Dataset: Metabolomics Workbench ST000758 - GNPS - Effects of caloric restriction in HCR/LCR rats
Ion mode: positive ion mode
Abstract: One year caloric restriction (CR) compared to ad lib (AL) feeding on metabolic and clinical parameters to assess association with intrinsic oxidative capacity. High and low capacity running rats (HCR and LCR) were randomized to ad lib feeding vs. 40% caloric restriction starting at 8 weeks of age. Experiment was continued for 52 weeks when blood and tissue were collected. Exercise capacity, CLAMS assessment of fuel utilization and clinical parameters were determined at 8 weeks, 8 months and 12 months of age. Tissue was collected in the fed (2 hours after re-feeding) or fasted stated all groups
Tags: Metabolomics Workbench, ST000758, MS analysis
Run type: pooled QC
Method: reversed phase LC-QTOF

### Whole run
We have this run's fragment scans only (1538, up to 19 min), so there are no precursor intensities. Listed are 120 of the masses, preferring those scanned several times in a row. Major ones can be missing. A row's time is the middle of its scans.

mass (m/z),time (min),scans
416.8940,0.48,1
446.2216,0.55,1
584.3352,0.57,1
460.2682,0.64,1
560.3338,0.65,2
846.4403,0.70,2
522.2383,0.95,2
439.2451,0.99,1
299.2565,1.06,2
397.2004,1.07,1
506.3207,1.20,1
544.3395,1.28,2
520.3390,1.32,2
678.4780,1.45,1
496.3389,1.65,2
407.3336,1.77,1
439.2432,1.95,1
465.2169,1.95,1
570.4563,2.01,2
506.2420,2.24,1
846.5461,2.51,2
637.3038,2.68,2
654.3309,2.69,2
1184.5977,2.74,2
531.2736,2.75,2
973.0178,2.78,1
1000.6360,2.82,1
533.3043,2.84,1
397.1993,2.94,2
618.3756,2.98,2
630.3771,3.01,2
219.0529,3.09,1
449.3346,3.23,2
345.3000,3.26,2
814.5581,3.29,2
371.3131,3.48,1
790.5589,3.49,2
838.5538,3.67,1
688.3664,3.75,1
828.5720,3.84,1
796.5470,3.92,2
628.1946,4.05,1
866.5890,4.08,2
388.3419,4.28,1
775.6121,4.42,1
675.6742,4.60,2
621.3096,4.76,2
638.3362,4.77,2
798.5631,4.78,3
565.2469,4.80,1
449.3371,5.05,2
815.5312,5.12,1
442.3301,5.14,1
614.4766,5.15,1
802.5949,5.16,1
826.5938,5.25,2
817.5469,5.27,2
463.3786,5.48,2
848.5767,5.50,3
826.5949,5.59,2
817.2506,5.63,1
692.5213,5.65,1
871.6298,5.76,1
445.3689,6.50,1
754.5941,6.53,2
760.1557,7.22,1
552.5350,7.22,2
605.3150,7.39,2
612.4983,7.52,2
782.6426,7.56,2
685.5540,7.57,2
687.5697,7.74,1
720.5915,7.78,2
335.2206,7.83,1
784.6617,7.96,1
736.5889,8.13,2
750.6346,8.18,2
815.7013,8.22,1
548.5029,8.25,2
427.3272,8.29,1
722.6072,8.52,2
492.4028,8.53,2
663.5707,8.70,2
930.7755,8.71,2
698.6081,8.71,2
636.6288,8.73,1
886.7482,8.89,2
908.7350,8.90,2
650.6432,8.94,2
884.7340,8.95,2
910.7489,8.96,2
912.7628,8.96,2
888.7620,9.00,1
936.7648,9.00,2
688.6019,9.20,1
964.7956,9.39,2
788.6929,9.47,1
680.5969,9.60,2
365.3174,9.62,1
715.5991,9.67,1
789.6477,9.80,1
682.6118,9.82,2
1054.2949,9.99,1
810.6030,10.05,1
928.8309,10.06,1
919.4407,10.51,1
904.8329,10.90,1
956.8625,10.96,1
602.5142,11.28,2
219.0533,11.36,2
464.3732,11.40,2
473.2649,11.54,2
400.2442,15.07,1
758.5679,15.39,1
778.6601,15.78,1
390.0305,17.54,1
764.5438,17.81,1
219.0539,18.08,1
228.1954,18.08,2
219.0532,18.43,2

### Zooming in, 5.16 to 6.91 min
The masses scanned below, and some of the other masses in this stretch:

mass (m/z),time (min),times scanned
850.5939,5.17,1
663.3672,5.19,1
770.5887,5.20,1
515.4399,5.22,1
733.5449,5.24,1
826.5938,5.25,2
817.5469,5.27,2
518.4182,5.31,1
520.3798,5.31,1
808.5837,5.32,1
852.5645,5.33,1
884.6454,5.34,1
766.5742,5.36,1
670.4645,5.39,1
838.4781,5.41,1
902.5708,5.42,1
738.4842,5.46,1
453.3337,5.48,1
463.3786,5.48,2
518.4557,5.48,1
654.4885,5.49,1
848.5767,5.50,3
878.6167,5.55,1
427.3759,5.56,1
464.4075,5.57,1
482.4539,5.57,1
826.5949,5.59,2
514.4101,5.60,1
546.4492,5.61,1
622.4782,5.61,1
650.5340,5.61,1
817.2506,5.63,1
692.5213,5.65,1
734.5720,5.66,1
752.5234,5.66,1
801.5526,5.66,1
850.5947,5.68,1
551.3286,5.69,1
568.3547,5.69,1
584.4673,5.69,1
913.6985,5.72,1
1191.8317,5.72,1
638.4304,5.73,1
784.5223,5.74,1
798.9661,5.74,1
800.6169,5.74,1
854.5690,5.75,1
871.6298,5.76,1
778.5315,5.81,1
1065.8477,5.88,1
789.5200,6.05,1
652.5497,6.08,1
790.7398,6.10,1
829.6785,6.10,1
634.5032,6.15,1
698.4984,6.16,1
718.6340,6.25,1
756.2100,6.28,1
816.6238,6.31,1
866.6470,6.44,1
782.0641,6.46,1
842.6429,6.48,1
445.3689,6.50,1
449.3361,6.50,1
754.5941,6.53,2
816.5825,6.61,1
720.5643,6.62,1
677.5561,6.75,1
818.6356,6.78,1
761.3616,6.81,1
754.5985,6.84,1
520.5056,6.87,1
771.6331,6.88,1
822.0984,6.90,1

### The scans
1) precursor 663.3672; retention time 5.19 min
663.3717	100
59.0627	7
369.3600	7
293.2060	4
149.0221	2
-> Ion formula probably C35H57N2O6P2+. This ion alone may not settle the call.

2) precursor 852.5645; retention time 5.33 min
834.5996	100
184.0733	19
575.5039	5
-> Ion formula probably C43H83NO13P+. A better scan would help confirm this.

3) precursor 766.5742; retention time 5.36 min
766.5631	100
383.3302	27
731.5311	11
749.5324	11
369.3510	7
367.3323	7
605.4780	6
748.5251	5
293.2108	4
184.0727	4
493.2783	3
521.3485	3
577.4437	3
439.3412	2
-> Ion formula probably C44H81NO7P+.

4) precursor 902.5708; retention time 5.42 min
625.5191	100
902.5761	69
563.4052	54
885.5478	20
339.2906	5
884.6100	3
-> [M+NH4]+ of PI 38:5, C47H81O13P (rule-based lipid annotation). Sum composition; the individual chains are not resolved.
Annotated peaks:
- m/z 339.2906 C21H39O3+
- m/z 563.4052 C30H60O7P+
- m/z 885.5478 C47H82O13P+ (loss of NH3)
- m/z 902.5761 C47H85NO13P+ (precursor)

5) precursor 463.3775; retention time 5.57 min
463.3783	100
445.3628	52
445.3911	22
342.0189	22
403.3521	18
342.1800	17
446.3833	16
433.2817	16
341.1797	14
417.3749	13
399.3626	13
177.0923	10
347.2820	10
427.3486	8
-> Ion formula probably C29H51O4+.

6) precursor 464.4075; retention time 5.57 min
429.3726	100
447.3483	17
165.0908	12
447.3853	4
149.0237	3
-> Likely formula C29H50O3 ([M+NH4]+, ion C29H54NO3+). (p = 0.86).
Annotated peaks:
- m/z 165.0908 C10H13O2+
- m/z 429.3726 C29H49O2+ (loss of H2O + NH3)
- m/z 447.3853 C29H51O3+ (loss of NH3)

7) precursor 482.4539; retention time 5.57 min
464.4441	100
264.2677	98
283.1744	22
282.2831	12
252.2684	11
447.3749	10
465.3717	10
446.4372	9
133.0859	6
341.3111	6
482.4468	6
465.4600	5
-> A weak lead: Cer 30:1;O2, C30H59NO3, [M+H]+. (p = 0.63).
Annotated peaks:
- m/z 252.2684 C17H34N+
- m/z 264.2677 C18H34N+
- m/z 446.4372 C30H56NO+ (loss of 2 H2O)
- m/z 464.4441 C30H58NO2+ (loss of H2O)

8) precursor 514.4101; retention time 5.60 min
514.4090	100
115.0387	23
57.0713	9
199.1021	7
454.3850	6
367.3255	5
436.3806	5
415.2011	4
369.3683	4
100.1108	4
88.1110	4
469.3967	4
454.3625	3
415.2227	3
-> Low-mass fragments fit 115.0387 C5H7O3+.

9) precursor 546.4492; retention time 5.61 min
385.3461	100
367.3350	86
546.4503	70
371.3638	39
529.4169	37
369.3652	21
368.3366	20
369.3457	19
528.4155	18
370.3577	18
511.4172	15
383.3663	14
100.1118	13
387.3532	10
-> Low-mass fragments fit 100.1118 C6H14N+.

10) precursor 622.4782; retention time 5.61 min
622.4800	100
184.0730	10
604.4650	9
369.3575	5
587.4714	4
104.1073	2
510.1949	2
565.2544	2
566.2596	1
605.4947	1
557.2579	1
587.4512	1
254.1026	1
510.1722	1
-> Likely formula C33H68NO7P ([M+H]+, ion C33H69NO7P+).

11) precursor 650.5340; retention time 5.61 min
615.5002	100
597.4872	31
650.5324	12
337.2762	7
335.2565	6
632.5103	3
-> Likely formula C39H68O6 ([M+NH4]+, ion C39H72NO6+). (p = 0.88). Likely class: Glycerolipids.
Annotated peaks:
- m/z 335.2565 C21H35O3+
- m/z 597.4872 C39H65O4+ (loss of 2 H2O + NH3)
- m/z 615.5002 C39H67O5+ (loss of H2O + NH3)
- m/z 650.5324 C39H72NO6+ (precursor)

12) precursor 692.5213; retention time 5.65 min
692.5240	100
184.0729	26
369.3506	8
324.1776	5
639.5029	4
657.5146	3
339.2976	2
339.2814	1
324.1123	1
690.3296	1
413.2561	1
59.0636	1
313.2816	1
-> [M+H]+ of PC 29:0, C37H74NO8P (rule-based lipid annotation).
Annotated peaks:
- m/z 184.0729 C5H15NO4P+
- m/z 369.3506 C27H45+
- m/z 639.5029 C37H70NO5P+•
- m/z 692.5240 C37H75NO8P+ (precursor)

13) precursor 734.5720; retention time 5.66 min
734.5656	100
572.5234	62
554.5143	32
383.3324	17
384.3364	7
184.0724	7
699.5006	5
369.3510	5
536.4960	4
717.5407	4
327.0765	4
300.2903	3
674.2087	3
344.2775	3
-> Mass differences fit C6H10O5 to 572.5234. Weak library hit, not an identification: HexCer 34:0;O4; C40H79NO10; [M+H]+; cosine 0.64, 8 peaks.

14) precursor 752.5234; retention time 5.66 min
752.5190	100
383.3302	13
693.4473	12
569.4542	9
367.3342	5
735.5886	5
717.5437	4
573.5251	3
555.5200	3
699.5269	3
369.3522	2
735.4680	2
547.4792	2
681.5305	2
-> Ion formula probably C40H76NNaO8P+. (p = 0.62).
Annotated peaks:
- m/z 369.3522 C27H45+
- m/z 693.4473 C37H67NaO8P+ (loss of C3H9N)
- m/z 752.5190 C40H76NNaO8P+ (precursor)

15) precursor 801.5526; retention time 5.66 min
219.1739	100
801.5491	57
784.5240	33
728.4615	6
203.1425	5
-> Tentatively Irganox 3114, CC(C)(C)c1cc(Cn2c(=O)n(Cc3cc(C(C)(C)C)c(O)c(C(C)(C)C)c3)c(=O)n(Cc3cc(C(C)(C)C)c(O)c(C(C)(C)C)c3)c2=O)cc(C(C)(C)C)c1O (C48H69N3O6, [M+NH4]+). (p = 0.66). Likely class: Benzene and substituted derivatives.
Annotated peaks:
- m/z 203.1425 C14H19O+
- m/z 219.1739 C15H23O+
- m/z 728.4615 C44H62N3O6+ (loss of C4H11N)
- m/z 784.5240 C48H70N3O6+ (loss of NH3)
- m/z 801.5491 C48H73N4O6+ (precursor)
Possible structures for C48H69N3O6 [M+NH4]+ (probability):
- 0.66 Irganox 3114, CC(C)(C)c1cc(Cn2c(=O)n(Cc3cc(C(C)(C)C)c(O)c(C(C)(C)C)c3)c(=O)n(Cc3cc(C(C)(C)C)c(O)c(C(C)(C)C)c3)c2=O)cc(C(C)(C)C)c1O
- 0.34 none of these

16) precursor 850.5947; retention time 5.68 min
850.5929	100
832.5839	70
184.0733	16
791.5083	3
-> Probably PC 40:6;O, C48H84NO9P, as [M+H]+. (p = 0.86).
Annotated peaks:
- m/z 184.0733 C5H15NO4P+
- m/z 832.5839 C48H83NO8P+ (loss of H2O)
- m/z 850.5929 C48H85NO9P+ (precursor)

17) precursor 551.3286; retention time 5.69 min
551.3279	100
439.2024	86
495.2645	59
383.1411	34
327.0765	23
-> Tentatively bis(2,4-ditert-butylphenyl) phenyl phosphate, CC(C)(C)c1ccc(OP(=O)(Oc2ccccc2)Oc2ccc(C(C)(C)C)cc2C(C)(C)C)c(C(C)(C)C)c1 (C34H47O4P, [M+H]+). (p = 0.55).
Annotated peaks:
- m/z 327.0765 C18H16O4P+
- m/z 383.1411 C22H24O4P+
- m/z 439.2024 C26H32O4P+
- m/z 495.2645 C30H40O4P+ (loss of C4H8)
- m/z 551.3279 C34H48O4P+ (precursor)
Possible structures for C34H47O4P [M+H]+ (probability):
- 0.55 bis(2,4-ditert-butylphenyl) phenyl phosphate, CC(C)(C)c1ccc(OP(=O)(Oc2ccccc2)Oc2ccc(C(C)(C)C)cc2C(C)(C)C)c(C(C)(C)C)c1
- 0.45 none of these

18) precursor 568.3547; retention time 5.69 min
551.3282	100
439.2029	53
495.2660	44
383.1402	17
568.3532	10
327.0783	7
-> Elutes with scan 17, and the two masses fit one molecule, C34H47O4P, as [M+H]+ there and [M+NH4]+ here. So this ion is probably C34H51NO4P+.
Annotated peaks:
- m/z 327.0783 C18H16O4P+
- m/z 383.1402 C22H24O4P+
- m/z 439.2029 C26H32O4P+
- m/z 495.2660 C30H40O4P+ (loss of C4H11N)
- m/z 551.3282 C34H48O4P+ (loss of NH3)
- m/z 568.3532 C34H51NO4P+ (precursor)
Possible structures for C34H47O4P [M+NH4]+ (probability):
- 0.22 bis(2,4-ditert-butylphenyl) phenyl phosphate, CC(C)(C)c1ccc(OP(=O)(Oc2ccccc2)Oc2ccc(C(C)(C)C)cc2C(C)(C)C)c(C(C)(C)C)c1
- 0.12 CC(C)(C)c1ccc(OP(=O)(Oc2ccc(C(C)(C)C)cc2)Oc2ccc(C(C)(C)C)cc2C(C)(C)C)cc1 (in silico)
- 0.66 none of these

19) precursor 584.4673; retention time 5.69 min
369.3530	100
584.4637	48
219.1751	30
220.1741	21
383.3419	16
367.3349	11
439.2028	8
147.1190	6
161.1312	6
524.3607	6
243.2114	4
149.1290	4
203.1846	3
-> Likely formula C37H58O4 ([M+NH4]+, ion C37H62NO4+). A better scan would help confirm this. (p = 0.81).
Annotated peaks:
- m/z 219.1751 C15H23O+
- m/z 367.3349 C27H43+
- m/z 369.3530 C27H45+
- m/z 584.4637 C37H62NO4+ (precursor)
Possible structures for C37H58O4 [M+NH4]+ (probability):
- 0.15 CC(C)CCCC(C)C1CCC2C3CC=C4CC(OC(=O)C56CCC(C)(C(=O)O5)C6(C)C)CCC4(C)C3CCC12C (in silico)
- 0.03 CCCCCCCCC1CCC2C3CC=C4CC(OC(=O)C56CCC(C)(C(=O)O5)C6(C)C)CCC4(C)C3CCC12C (in silico)
- 0.82 none of these

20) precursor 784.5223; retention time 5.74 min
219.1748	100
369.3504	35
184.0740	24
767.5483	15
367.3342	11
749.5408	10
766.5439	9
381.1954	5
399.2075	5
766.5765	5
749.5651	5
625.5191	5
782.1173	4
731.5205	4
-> Elutes with scan 15, and the two masses fit one molecule, C48H69N3O6, as [M+NH4]+ there and [M+H]+ here. Tentatively Irganox 3114, CC(C)(C)c1cc(Cn2c(=O)n(Cc3cc(C(C)(C)C)c(O)c(C(C)(C)C)c3)c(=O)n(Cc3cc(C(C)(C)C)c(O)c(C(C)(C)C)c3)c2=O)cc(C(C)(C)C)c1O (C48H69N3O6, [M+H]+). A better scan would help confirm this. (p = 0.56).
Annotated peaks:
- m/z 219.1748 C15H23O+
- m/z 369.3504 C27H45+
- m/z 381.1954 C26H25N2O+
- m/z 399.2075 C26H27N2O2+
Possible structures for C48H69N3O6 [M+H]+ (probability):
- 0.56 Irganox 3114, CC(C)(C)c1cc(Cn2c(=O)n(Cc3cc(C(C)(C)C)c(O)c(C(C)(C)C)c3)c(=O)n(Cc3cc(C(C)(C)C)c(O)c(C(C)(C)C)c3)c2=O)cc(C(C)(C)C)c1O
- 0.44 none of these

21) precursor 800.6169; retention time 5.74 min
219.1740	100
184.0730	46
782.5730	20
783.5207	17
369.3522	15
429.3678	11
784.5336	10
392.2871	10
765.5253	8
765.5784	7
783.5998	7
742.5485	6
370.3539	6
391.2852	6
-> Likely formula C45H86NO8P ([M+H]+, ion C45H87NO8P+). (p = 0.76).
Annotated peaks:
- m/z 184.0730 C5H15NO4P+
- m/z 219.1740 C15H23O+
- m/z 369.3522 C27H45+
- m/z 391.2852 C24H39O4+
- m/z 765.5784 C45H82O7P+ (loss of H2O + NH3)

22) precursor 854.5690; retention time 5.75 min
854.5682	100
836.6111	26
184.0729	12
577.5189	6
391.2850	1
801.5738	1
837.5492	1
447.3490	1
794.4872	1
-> Ion formula probably C50H81NO8P+.

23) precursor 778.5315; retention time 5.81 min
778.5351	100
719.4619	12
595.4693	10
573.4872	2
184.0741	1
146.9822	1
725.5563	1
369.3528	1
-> Ion formula probably C42H78NNaO8P+. (p = 0.51).
Annotated peaks:
- m/z 146.9822 C2H5NaO4P+
- m/z 369.3528 C27H45+
- m/z 719.4619 C39H69NaO8P+ (loss of C3H9N)
- m/z 778.5351 C42H78NNaO8P+ (precursor)

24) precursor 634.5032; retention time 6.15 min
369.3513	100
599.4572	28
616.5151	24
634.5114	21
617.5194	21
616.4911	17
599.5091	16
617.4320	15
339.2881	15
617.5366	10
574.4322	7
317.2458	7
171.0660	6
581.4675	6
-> Composition C38H68NO6+; not identified further. (p = 0.90).
Annotated peaks:
- m/z 171.0660 C8H11O4+
- m/z 317.2458 C21H33O2+
- m/z 339.2881 C21H39O3+
- m/z 369.3513 C27H45+
- m/z 616.4911 C38H66NO5+ (loss of H2O)
- m/z 634.5114 C38H68NO6+ (precursor)

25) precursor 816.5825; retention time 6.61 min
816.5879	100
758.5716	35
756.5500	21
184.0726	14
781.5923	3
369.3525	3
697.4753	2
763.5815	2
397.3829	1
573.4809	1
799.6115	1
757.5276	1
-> Ion formula probably C46H84NNaO7P+. A better scan would help confirm this.

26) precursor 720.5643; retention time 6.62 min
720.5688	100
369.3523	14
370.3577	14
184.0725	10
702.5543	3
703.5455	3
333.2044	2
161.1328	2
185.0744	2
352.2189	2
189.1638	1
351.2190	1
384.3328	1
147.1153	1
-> Mass differences fit H2O to 702.5543. Low-mass fragments fit 161.1328 C12H17+.

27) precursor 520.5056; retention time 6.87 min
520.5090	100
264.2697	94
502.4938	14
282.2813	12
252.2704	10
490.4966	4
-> Composition C34H66NO2+; not identified further. (p = 1.00).
Annotated peaks:
- m/z 264.2697 C18H34N+
- m/z 520.5090 C34H66NO2+ (precursor)

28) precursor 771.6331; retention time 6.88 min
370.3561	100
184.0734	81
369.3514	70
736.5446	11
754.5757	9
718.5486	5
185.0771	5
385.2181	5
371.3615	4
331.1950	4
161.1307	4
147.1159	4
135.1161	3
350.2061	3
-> [M+H]+ of SM 39:2;O2, C44H87N2O6P (rule-based lipid annotation).
Annotated peaks:
- m/z 184.0734 C5H15NO4P+
- m/z 369.3514 C27H45+

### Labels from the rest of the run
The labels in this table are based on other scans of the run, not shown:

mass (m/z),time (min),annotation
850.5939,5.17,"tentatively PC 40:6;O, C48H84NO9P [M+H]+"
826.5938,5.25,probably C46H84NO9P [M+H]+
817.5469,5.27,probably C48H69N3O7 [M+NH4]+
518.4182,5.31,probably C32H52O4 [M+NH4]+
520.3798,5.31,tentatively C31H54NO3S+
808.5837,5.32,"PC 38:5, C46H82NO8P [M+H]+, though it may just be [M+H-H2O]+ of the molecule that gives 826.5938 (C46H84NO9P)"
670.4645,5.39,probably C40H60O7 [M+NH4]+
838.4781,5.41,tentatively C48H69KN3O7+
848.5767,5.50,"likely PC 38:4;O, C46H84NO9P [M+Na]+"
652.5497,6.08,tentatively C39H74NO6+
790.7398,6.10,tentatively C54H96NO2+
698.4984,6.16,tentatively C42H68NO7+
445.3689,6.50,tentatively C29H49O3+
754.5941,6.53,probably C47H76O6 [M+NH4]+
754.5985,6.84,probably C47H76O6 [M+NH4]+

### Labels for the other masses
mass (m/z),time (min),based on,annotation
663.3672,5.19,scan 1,tentatively C35H57N2O6P2+
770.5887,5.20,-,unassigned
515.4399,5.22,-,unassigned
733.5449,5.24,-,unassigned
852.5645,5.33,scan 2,tentatively C43H83NO13P+
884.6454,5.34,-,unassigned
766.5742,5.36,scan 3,tentatively C44H81NO7P+
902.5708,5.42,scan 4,"PI 38:5, C47H81O13P [M+NH4]+"
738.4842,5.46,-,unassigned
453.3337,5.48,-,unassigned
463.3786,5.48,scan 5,tentatively C29H51O4+
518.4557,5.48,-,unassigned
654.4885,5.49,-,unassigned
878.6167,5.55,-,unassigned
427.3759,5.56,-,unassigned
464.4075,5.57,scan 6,probably C29H50O3 [M+NH4]+
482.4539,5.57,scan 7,"tentatively Cer 30:1;O2, C30H59NO3 [M+H]+"
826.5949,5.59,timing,probably [M+H]+ of the molecule that gives 848.5767 (likely PC 38:4;O)
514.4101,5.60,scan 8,unassigned
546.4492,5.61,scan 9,unassigned
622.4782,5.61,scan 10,probably C33H68NO7P [M+H]+
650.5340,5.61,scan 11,probably C39H68O6 [M+NH4]+
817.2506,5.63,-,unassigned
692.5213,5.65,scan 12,"PC 29:0, C37H74NO8P [M+H]+"
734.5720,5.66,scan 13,unassigned
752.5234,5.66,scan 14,tentatively C40H76NNaO8P+
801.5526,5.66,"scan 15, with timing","probably [M+NH4]+ of the molecule that gives 784.5223 (tentatively Irganox 3114), usually a lab contaminant"
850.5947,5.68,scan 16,"likely PC 40:6;O, C48H84NO9P [M+H]+"
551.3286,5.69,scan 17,"tentatively bis(2,4-ditert-butylphenyl) phenyl phosphate, C34H47O4P [M+H]+, usually a lab contaminant"
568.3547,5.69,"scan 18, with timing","probably [M+NH4]+ of the molecule that gives 551.3286 (tentatively bis(2,4-ditert-butylphenyl) phenyl phosphate), usually a lab contaminant"
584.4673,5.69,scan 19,probably C37H58O4 [M+NH4]+
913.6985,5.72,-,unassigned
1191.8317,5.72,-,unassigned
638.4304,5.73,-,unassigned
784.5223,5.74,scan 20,"tentatively Irganox 3114, C48H69N3O6 [M+H]+, usually a lab contaminant"
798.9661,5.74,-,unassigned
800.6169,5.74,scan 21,probably C45H86NO8P [M+H]+
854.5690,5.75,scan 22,tentatively C50H81NO8P+
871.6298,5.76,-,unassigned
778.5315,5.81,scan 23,tentatively C42H78NNaO8P+
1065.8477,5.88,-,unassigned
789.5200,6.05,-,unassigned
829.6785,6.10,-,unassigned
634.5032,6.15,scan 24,C38H68NO6+
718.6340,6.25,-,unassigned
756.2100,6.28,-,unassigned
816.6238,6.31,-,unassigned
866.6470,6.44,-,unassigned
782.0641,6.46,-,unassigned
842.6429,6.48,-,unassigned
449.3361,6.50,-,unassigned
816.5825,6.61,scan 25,tentatively C46H84NNaO7P+
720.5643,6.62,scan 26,unassigned
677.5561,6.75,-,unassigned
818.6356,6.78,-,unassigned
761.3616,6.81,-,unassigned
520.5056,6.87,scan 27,C34H66NO2+
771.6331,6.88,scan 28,"SM 39:2;O2, C44H87N2O6P [M+H]+"
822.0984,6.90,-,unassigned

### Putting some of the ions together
- At 5.50 min, 2 masses probably come from one molecule, likely PC 38:4;O (C46H84NO9P): 848.5767 [M+Na]+ and 826.5949 [M+H]+.
- At 5.69 min, 2 masses probably come from one molecule, tentatively bis(2,4-ditert-butylphenyl) phenyl phosphate (C34H47O4P), usually a lab contaminant: 551.3286 [M+H]+ and 568.3547 [M+NH4]+.
- At 5.74 min, 2 masses probably come from one molecule, tentatively Irganox 3114 (C48H69N3O6), usually a lab contaminant: 784.5223 [M+H]+ and 801.5526 [M+NH4]+.